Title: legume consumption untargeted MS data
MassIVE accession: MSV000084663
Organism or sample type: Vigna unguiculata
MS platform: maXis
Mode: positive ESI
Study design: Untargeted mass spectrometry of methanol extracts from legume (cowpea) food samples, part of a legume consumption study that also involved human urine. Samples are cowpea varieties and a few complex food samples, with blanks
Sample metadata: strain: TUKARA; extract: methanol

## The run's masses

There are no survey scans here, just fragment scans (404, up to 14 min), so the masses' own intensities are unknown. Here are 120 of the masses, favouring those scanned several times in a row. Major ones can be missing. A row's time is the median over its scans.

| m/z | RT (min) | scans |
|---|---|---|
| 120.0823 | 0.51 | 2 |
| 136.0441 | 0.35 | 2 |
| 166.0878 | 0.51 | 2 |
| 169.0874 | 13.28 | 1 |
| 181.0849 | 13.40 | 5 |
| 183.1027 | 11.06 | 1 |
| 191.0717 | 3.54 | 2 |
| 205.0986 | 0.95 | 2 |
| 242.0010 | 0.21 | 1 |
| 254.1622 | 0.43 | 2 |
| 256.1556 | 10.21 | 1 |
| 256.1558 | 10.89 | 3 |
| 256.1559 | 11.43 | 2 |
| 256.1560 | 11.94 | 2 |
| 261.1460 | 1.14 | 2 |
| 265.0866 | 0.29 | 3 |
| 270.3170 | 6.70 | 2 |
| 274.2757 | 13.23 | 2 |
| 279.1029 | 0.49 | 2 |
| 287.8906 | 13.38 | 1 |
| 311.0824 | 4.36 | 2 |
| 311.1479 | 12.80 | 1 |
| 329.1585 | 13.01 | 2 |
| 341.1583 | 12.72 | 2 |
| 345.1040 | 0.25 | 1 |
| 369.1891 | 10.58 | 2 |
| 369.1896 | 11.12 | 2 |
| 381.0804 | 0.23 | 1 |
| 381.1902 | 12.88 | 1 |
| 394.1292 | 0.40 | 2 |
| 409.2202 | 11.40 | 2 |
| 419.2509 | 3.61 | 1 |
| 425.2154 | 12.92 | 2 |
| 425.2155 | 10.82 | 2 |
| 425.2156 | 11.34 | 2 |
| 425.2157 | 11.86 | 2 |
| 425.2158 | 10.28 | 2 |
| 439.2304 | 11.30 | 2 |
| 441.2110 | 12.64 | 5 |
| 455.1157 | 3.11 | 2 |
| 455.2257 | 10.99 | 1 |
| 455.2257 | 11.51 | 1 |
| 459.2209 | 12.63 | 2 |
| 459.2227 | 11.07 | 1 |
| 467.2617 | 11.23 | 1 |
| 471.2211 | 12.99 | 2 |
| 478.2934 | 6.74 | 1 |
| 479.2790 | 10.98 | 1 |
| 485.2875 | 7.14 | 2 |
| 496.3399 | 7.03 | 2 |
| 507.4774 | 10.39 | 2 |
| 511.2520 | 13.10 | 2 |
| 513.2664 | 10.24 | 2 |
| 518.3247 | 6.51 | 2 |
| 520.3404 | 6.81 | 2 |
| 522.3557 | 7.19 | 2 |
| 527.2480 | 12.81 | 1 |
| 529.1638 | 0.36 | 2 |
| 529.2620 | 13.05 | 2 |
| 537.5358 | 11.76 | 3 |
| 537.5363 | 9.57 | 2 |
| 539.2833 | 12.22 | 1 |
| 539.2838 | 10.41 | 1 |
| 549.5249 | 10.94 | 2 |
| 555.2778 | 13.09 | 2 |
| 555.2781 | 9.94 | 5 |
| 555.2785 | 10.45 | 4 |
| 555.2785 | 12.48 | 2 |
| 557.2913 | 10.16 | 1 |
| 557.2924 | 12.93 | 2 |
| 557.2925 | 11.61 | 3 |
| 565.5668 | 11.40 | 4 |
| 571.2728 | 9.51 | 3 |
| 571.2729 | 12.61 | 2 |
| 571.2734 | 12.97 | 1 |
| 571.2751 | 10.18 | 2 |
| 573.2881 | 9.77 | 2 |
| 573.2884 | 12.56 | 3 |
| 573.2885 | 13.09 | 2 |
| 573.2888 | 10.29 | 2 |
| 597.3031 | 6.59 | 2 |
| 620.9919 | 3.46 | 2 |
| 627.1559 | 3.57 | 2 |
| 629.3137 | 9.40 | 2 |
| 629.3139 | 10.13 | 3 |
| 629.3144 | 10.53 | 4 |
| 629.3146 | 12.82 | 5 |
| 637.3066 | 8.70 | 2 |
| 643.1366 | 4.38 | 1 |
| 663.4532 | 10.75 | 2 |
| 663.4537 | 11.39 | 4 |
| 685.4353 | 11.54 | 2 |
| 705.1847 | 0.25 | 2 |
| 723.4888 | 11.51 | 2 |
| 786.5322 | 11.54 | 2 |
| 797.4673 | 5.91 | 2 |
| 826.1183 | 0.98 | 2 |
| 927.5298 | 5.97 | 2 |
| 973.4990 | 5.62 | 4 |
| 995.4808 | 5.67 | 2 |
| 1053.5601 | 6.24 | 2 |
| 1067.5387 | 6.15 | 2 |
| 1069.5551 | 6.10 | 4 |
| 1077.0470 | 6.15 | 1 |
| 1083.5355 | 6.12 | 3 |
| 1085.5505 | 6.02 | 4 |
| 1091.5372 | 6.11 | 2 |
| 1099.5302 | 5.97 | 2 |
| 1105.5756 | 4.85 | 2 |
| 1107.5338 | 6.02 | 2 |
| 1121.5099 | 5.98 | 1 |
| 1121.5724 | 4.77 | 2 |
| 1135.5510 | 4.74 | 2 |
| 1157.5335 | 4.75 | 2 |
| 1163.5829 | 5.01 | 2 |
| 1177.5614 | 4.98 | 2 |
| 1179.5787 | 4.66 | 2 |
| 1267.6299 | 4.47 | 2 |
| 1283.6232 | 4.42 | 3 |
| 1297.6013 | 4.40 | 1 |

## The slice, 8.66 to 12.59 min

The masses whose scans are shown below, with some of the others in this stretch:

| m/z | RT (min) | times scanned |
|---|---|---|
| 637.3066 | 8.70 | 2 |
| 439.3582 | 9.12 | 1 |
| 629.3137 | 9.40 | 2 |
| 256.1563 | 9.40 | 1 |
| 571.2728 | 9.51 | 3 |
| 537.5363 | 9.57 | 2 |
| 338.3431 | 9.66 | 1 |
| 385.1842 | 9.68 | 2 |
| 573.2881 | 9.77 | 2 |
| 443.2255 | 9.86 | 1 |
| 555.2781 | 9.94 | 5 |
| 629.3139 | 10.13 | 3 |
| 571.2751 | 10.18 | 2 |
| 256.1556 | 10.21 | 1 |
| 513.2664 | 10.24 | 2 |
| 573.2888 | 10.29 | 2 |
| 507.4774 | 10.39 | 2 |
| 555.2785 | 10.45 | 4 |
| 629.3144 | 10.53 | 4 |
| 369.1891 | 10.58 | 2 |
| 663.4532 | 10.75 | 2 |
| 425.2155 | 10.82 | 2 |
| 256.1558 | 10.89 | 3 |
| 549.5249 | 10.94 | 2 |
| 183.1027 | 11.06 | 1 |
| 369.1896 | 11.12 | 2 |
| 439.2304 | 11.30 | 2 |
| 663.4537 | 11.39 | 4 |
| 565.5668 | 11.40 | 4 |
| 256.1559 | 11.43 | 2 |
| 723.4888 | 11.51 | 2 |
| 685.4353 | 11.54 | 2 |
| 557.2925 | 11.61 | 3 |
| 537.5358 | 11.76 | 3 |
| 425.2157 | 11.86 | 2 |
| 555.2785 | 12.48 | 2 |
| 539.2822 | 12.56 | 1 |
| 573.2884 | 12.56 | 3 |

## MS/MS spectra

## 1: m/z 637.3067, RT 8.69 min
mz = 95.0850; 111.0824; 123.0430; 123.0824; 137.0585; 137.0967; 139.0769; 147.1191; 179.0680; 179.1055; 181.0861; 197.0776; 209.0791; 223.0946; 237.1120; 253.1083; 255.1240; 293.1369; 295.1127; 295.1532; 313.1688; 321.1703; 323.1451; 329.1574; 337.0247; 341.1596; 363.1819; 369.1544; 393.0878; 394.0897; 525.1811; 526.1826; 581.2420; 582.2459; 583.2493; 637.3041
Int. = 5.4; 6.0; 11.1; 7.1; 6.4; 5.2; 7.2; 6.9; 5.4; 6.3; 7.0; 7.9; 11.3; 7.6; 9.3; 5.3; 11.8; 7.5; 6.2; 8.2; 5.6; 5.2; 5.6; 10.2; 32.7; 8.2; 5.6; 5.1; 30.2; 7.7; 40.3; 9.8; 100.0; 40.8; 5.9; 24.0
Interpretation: Best ion formula, uncertain: C33H51O8P2+.

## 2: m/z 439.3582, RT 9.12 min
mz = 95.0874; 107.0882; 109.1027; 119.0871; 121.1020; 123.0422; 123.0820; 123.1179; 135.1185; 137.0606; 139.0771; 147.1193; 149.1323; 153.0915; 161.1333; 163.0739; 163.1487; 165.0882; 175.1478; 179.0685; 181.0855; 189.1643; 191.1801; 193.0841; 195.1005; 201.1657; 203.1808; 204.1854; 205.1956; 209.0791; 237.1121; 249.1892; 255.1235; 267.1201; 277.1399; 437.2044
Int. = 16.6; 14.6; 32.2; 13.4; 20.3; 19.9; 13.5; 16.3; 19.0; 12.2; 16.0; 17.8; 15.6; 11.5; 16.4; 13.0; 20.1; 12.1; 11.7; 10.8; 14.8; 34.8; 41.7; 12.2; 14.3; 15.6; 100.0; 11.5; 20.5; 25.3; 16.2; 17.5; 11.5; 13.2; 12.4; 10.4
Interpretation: Composition C30H47O2+; not identified further. Likely class: Prenol lipids.
Annotated peaks:
  249.1892: C16H25O2+
  205.1956: C15H25+
  203.1808: C15H23+
  201.1657: C15H21+
  191.1801: C14H23+
  189.1643: C14H21+
  163.1487: C12H19+
  161.1333: C12H17+
  153.0915: C9H13O2+
  149.1323: C11H17+
  147.1193: C11H15+
  139.0771: C8H11O2+
  135.1185: C10H15+
  123.1179: C9H15+
  121.1020: C9H13+
  119.0871: C9H11+
  109.1027: C8H13+
  107.0882: C8H11+
  95.0874: C7H11+

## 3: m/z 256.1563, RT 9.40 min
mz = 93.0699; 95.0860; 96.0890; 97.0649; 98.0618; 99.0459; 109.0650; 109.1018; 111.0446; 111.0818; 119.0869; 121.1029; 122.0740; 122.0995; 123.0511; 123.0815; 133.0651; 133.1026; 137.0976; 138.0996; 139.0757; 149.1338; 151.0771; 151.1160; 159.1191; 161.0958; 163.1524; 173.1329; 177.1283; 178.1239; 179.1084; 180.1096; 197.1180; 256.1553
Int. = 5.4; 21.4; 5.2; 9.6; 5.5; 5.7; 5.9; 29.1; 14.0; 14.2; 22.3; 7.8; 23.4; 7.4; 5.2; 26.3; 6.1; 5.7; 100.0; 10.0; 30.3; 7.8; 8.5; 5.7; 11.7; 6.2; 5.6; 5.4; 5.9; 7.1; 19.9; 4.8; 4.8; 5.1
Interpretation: Composition C13H22NO4+; not identified further.
Annotated peaks:
  256.1553: C13H22NO4+ (precursor)
  197.1180: C11H17O3+ (loss of C2H5NO)
  179.1084: C11H15O2+ (loss of C2H7NO2)
  178.1239: C11H16NO+ (loss of C2H6O3)
  177.1283: C12H17O+ (loss of CH5NO3)
  159.1191: C12H15+
  151.0771: C9H11O2+
  149.1338: C11H17+
  139.0757: C8H11O2+
  137.0976: C9H13O+
  133.1026: C10H13+
  133.0651: C9H9O+
  122.0995: C8H12N+
  121.1029: C9H13+
  119.0869: C9H11+
  111.0818: C7H11O+
  111.0446: C6H7O2+
  109.1018: C8H13+
  109.0650: C7H9O+
  99.0459: C5H7O2+
  98.0618: C5H8NO+
  97.0649: C6H9O+
  95.0860: C7H11+
  93.0699: C7H9+

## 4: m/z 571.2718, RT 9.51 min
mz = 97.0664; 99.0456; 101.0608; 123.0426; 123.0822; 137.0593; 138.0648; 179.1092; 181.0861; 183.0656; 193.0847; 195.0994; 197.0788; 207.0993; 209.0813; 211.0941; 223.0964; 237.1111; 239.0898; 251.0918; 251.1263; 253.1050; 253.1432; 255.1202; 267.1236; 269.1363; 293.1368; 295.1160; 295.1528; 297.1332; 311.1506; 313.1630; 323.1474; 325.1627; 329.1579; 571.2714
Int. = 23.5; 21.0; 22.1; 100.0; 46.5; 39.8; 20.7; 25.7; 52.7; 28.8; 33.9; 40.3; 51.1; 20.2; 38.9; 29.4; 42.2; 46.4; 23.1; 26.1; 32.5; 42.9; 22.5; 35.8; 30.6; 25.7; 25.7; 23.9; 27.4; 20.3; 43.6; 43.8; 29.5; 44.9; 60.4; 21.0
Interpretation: Ranked ion formulas (unconfirmed): C33H40NaO7+, score 0.09. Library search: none.

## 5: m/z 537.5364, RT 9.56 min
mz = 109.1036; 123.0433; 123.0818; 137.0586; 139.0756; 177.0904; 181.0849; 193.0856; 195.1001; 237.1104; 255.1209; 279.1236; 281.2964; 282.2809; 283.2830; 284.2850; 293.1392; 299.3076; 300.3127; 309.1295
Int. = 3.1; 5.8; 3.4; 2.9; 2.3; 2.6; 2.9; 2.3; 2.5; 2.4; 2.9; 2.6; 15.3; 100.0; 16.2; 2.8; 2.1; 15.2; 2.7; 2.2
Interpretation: [M+H]+ of C34H68N2O2; a weak lead is N-[2-(hexadecanoylamino)ethyl]hexadecanamide, CCCCCCCCCCCCCCCC(=O)NCCNC(=O)CCCCCCCCCCCCCCC or something close to it. Likely class: Fatty Acyls.
Annotated peaks:
  299.3076: C18H39N2O+
  282.2809: C18H36NO+
  281.2964: C18H37N2+

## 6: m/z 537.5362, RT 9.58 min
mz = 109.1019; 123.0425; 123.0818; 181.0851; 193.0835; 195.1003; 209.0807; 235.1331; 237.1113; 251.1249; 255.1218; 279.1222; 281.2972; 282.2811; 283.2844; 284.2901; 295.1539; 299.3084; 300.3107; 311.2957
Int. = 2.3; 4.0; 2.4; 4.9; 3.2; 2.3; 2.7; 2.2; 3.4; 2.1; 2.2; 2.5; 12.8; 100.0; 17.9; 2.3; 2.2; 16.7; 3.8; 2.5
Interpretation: [M+H]+ of C34H68N2O2; a weak lead is N-[2-(hexadecanoylamino)ethyl]hexadecanamide, CCCCCCCCCCCCCCCC(=O)NCCNC(=O)CCCCCCCCCCCCCCC or something close to it. Likely class: Fatty Acyls.
Annotated peaks:
  299.3084: C18H39N2O+
  282.2811: C18H36NO+
  281.2972: C18H37N2+

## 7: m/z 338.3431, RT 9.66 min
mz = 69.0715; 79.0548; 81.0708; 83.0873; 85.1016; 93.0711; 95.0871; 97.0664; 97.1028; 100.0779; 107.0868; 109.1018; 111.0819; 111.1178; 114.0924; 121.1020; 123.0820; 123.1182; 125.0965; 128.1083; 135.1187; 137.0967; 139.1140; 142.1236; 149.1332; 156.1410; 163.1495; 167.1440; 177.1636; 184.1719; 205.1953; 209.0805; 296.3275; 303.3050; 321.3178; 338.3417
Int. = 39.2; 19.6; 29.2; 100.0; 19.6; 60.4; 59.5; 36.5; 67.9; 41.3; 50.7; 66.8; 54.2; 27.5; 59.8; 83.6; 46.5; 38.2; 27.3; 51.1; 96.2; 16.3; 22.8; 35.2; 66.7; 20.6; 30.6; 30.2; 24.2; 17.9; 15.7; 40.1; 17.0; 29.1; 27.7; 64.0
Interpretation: C22H44NO+; most likely C22H43NO as [M+H]+. No structure assigned. Likely class: Fatty Acyls.
Annotated peaks:
  338.3417: C22H44NO+ (precursor)
  321.3178: C22H41O+ (loss of NH3)
  303.3050: C22H39+ (loss of H2O + NH3)
  184.1719: C11H22NO+
  167.1440: C11H19O+
  163.1495: C12H19+
  156.1410: C9H18NO+
  149.1332: C11H17+
  142.1236: C8H16NO+
  139.1140: C9H15O+
  137.0967: C9H13O+
  135.1187: C10H15+
  128.1083: C7H14NO+
  125.0965: C8H13O+
  123.1182: C9H15+
  121.1020: C9H13+
  114.0924: C6H12NO+
  111.1178: C8H15+
  111.0819: C7H11O+
  109.1018: C8H13+
  107.0868: C8H11+
  100.0779: C5H10NO+
  97.1028: C7H13+
  97.0664: C6H9O+
  95.0871: C7H11+
  93.0711: C7H9+
  85.1016: C6H13+
  83.0873: C6H11+
  81.0708: C6H9+
  79.0548: C6H7+
  69.0715: C5H9+

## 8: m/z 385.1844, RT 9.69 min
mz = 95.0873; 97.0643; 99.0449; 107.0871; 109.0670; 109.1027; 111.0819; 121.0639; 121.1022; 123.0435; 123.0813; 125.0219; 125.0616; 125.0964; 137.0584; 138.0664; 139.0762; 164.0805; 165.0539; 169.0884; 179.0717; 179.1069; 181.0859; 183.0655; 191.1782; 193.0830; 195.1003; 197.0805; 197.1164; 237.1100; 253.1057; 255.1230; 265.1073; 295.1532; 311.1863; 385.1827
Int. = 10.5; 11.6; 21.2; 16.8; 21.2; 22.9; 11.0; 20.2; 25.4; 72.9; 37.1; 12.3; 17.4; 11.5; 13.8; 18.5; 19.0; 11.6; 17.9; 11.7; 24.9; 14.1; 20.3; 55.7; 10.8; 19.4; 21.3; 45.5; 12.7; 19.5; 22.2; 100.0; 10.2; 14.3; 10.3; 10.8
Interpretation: Neutral losses: C2H2O3 to 311.1863. Small ions: 95.0873 C7H11+. Formula: undetermined. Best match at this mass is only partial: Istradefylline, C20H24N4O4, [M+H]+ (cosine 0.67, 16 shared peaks).

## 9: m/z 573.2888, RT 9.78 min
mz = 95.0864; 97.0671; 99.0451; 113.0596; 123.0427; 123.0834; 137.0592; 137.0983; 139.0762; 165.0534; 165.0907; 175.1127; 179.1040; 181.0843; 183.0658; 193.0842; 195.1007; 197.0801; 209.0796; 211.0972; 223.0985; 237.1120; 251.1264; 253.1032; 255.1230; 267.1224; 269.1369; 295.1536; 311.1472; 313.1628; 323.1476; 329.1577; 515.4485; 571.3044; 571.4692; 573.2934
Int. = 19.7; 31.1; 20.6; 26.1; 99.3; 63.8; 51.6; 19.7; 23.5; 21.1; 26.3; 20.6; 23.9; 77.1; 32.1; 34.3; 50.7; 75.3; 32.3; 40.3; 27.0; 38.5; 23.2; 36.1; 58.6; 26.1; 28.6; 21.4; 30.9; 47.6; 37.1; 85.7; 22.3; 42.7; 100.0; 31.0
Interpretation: Formula: undetermined. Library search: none.

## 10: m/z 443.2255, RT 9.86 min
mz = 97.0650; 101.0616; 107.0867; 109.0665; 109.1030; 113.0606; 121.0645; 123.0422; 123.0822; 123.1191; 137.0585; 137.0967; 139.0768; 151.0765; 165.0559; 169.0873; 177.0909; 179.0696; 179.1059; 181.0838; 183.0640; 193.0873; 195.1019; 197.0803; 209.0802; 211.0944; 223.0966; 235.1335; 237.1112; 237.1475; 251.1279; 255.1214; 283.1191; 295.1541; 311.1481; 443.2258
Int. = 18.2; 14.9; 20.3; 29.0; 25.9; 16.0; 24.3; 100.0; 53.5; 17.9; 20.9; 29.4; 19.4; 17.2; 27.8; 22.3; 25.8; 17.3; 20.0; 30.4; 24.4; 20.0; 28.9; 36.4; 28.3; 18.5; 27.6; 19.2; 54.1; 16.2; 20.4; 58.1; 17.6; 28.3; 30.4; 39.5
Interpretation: C20H36NaO9+; most likely C20H36O9 as [M+Na]+. No structure assigned.
Annotated peaks:
  443.2258: C20H36NaO9+ (precursor)
  311.1481: C14H24NaO6+
  295.1541: C14H24NaO5+
  283.1191: C12H20NaO6+
  251.1279: C12H20NaO4+
  237.1475: C12H22NaO3+
  211.0944: C9H16NaO4+
  183.0640: C7H12NaO4+
  181.0838: C8H14NaO3+
  179.1059: C9H16NaO2+
  139.0768: C8H11O2+
  123.1191: C9H15+
  113.0606: C6H9O2+
  109.1030: C8H13+
  109.0665: C7H9O+
  107.0867: C8H11+
  101.0616: C5H9O2+

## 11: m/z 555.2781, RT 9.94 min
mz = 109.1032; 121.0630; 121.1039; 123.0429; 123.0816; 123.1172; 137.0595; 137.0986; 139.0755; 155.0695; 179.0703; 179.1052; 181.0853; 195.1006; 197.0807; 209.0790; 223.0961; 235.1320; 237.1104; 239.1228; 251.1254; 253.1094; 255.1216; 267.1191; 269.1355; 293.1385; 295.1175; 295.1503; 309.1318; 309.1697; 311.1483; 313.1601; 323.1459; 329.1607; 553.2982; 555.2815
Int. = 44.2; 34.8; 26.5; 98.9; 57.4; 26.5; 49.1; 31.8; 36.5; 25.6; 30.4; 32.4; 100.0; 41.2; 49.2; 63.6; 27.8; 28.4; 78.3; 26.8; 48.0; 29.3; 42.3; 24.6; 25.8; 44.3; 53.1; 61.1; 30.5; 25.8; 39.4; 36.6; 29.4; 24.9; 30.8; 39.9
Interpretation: Small ions: 121.1039 C9H13+, 109.1032 C8H13+. Formula: undetermined. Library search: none.

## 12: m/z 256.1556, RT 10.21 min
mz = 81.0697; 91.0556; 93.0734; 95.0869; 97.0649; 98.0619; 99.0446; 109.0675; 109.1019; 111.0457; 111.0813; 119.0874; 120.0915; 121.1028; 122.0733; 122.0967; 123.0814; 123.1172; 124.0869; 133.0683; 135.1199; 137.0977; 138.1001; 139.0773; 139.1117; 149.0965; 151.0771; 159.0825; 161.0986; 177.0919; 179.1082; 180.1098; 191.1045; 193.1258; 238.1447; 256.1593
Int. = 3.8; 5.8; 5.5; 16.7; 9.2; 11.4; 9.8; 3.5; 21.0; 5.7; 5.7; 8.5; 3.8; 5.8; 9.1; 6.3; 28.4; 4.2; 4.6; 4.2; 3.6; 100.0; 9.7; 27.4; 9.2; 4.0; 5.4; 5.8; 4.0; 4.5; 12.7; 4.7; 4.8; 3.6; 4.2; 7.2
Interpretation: Composition C13H22NO4+; not identified further.
Annotated peaks:
  256.1593: C13H22NO4+ (precursor)
  238.1447: C13H20NO3+ (loss of H2O)
  179.1082: C11H15O2+ (loss of C2H7NO2)
  177.0919: C11H13O2+
  161.0986: C11H13O+
  159.0825: C11H11O+
  151.0771: C9H11O2+
  149.0965: C10H13O+
  139.1117: C9H15O+
  139.0773: C8H11O2+
  137.0977: C9H13O+
  123.1172: C9H15+
  122.0967: C8H12N+
  121.1028: C9H13+
  119.0874: C9H11+
  111.0813: C7H11O+
  111.0457: C6H7O2+
  109.1019: C8H13+
  99.0446: C5H7O2+
  98.0619: C5H8NO+
  97.0649: C6H9O+
  95.0869: C7H11+
  91.0556: C7H7+

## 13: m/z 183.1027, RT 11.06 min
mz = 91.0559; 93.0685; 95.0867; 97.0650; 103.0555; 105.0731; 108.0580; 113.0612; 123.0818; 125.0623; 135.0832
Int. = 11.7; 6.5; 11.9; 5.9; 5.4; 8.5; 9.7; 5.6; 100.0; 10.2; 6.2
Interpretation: Composition C10H15O3+; not identified further.
Annotated peaks:
  135.0832: C9H11O+ (loss of CH4O2)
  125.0623: C7H9O2+ (loss of C3H6O)
  113.0612: C6H9O2+ (loss of C4H6O)
  103.0555: C8H7+
  97.0650: C6H9O+ (loss of C4H6O2)
  95.0867: C7H11+ (loss of C3H4O3)
  91.0559: C7H7+ (loss of C3H8O3)

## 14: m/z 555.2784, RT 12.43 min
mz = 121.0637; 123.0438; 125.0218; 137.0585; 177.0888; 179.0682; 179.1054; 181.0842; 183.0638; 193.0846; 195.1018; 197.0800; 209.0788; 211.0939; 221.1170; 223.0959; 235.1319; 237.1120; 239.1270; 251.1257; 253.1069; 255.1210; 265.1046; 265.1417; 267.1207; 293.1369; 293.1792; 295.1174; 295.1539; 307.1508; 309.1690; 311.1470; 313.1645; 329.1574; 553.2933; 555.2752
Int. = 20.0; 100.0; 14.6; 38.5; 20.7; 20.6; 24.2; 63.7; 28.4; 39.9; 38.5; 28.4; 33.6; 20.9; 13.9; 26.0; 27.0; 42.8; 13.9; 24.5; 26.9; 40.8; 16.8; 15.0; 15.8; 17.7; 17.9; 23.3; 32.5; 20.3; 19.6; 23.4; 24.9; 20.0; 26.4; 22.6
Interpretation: Ranked ion formulas (unconfirmed): C26H44NaO11+, score 0.12. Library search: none.

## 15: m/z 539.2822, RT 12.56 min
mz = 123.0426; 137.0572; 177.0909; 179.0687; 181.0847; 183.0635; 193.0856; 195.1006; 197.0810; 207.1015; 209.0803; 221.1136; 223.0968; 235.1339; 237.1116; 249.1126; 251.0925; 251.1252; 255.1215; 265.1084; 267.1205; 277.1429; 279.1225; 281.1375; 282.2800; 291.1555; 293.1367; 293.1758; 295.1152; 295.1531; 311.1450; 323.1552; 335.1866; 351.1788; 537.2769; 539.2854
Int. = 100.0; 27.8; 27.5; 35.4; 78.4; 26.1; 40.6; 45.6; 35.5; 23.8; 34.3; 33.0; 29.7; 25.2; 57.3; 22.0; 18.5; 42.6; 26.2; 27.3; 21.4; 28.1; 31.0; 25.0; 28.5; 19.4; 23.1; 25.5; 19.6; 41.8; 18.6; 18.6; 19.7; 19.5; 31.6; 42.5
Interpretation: Ranked ion formulas (unconfirmed): C27H43N2O7S+, score 0.09. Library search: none.

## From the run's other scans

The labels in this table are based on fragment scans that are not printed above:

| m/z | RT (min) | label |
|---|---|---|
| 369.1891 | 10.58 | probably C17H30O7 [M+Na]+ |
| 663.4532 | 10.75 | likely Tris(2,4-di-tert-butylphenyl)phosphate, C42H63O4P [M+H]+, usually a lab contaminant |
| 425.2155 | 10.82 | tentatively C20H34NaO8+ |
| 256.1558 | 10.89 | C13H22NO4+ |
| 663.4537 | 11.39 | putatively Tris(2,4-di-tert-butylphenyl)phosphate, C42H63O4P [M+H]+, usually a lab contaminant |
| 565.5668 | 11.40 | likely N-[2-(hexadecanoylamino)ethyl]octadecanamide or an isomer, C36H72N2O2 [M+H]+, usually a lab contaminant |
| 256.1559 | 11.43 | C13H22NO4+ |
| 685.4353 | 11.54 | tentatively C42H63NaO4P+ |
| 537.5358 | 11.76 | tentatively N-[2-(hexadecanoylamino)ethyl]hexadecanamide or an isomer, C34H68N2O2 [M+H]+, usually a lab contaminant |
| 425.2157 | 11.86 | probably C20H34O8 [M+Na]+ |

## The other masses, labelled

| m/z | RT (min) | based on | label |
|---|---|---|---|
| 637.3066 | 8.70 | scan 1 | tentatively C33H51O8P2+ |
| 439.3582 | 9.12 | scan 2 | C30H47O2+ |
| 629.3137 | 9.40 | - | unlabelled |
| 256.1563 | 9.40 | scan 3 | C13H22NO4+ |
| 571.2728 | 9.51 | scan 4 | unlabelled |
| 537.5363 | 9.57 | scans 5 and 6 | tentatively N-[2-(hexadecanoylamino)ethyl]hexadecanamide or an isomer, C34H68N2O2 [M+H]+, usually a lab contaminant |
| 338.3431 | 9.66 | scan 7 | probably C22H43NO [M+H]+ |
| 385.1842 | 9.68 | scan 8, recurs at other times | unlabelled (perhaps background, or a peak's tail) |
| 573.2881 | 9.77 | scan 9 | unlabelled |
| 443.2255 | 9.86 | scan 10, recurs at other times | probably C20H36O9 [M+Na]+ (perhaps background, or a peak's tail) |
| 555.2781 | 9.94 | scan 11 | unlabelled |
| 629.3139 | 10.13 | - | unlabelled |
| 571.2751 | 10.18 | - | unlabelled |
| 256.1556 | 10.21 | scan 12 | C13H22NO4+ |
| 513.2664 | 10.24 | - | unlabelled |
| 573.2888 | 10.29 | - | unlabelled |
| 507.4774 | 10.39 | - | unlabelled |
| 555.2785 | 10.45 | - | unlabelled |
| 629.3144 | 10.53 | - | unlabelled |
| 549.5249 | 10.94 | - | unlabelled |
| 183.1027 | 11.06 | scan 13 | C10H15O3+ |
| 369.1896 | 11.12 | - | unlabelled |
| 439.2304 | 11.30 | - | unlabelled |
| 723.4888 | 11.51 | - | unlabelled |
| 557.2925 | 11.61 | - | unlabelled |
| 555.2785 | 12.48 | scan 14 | unlabelled |
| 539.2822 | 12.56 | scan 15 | unlabelled |
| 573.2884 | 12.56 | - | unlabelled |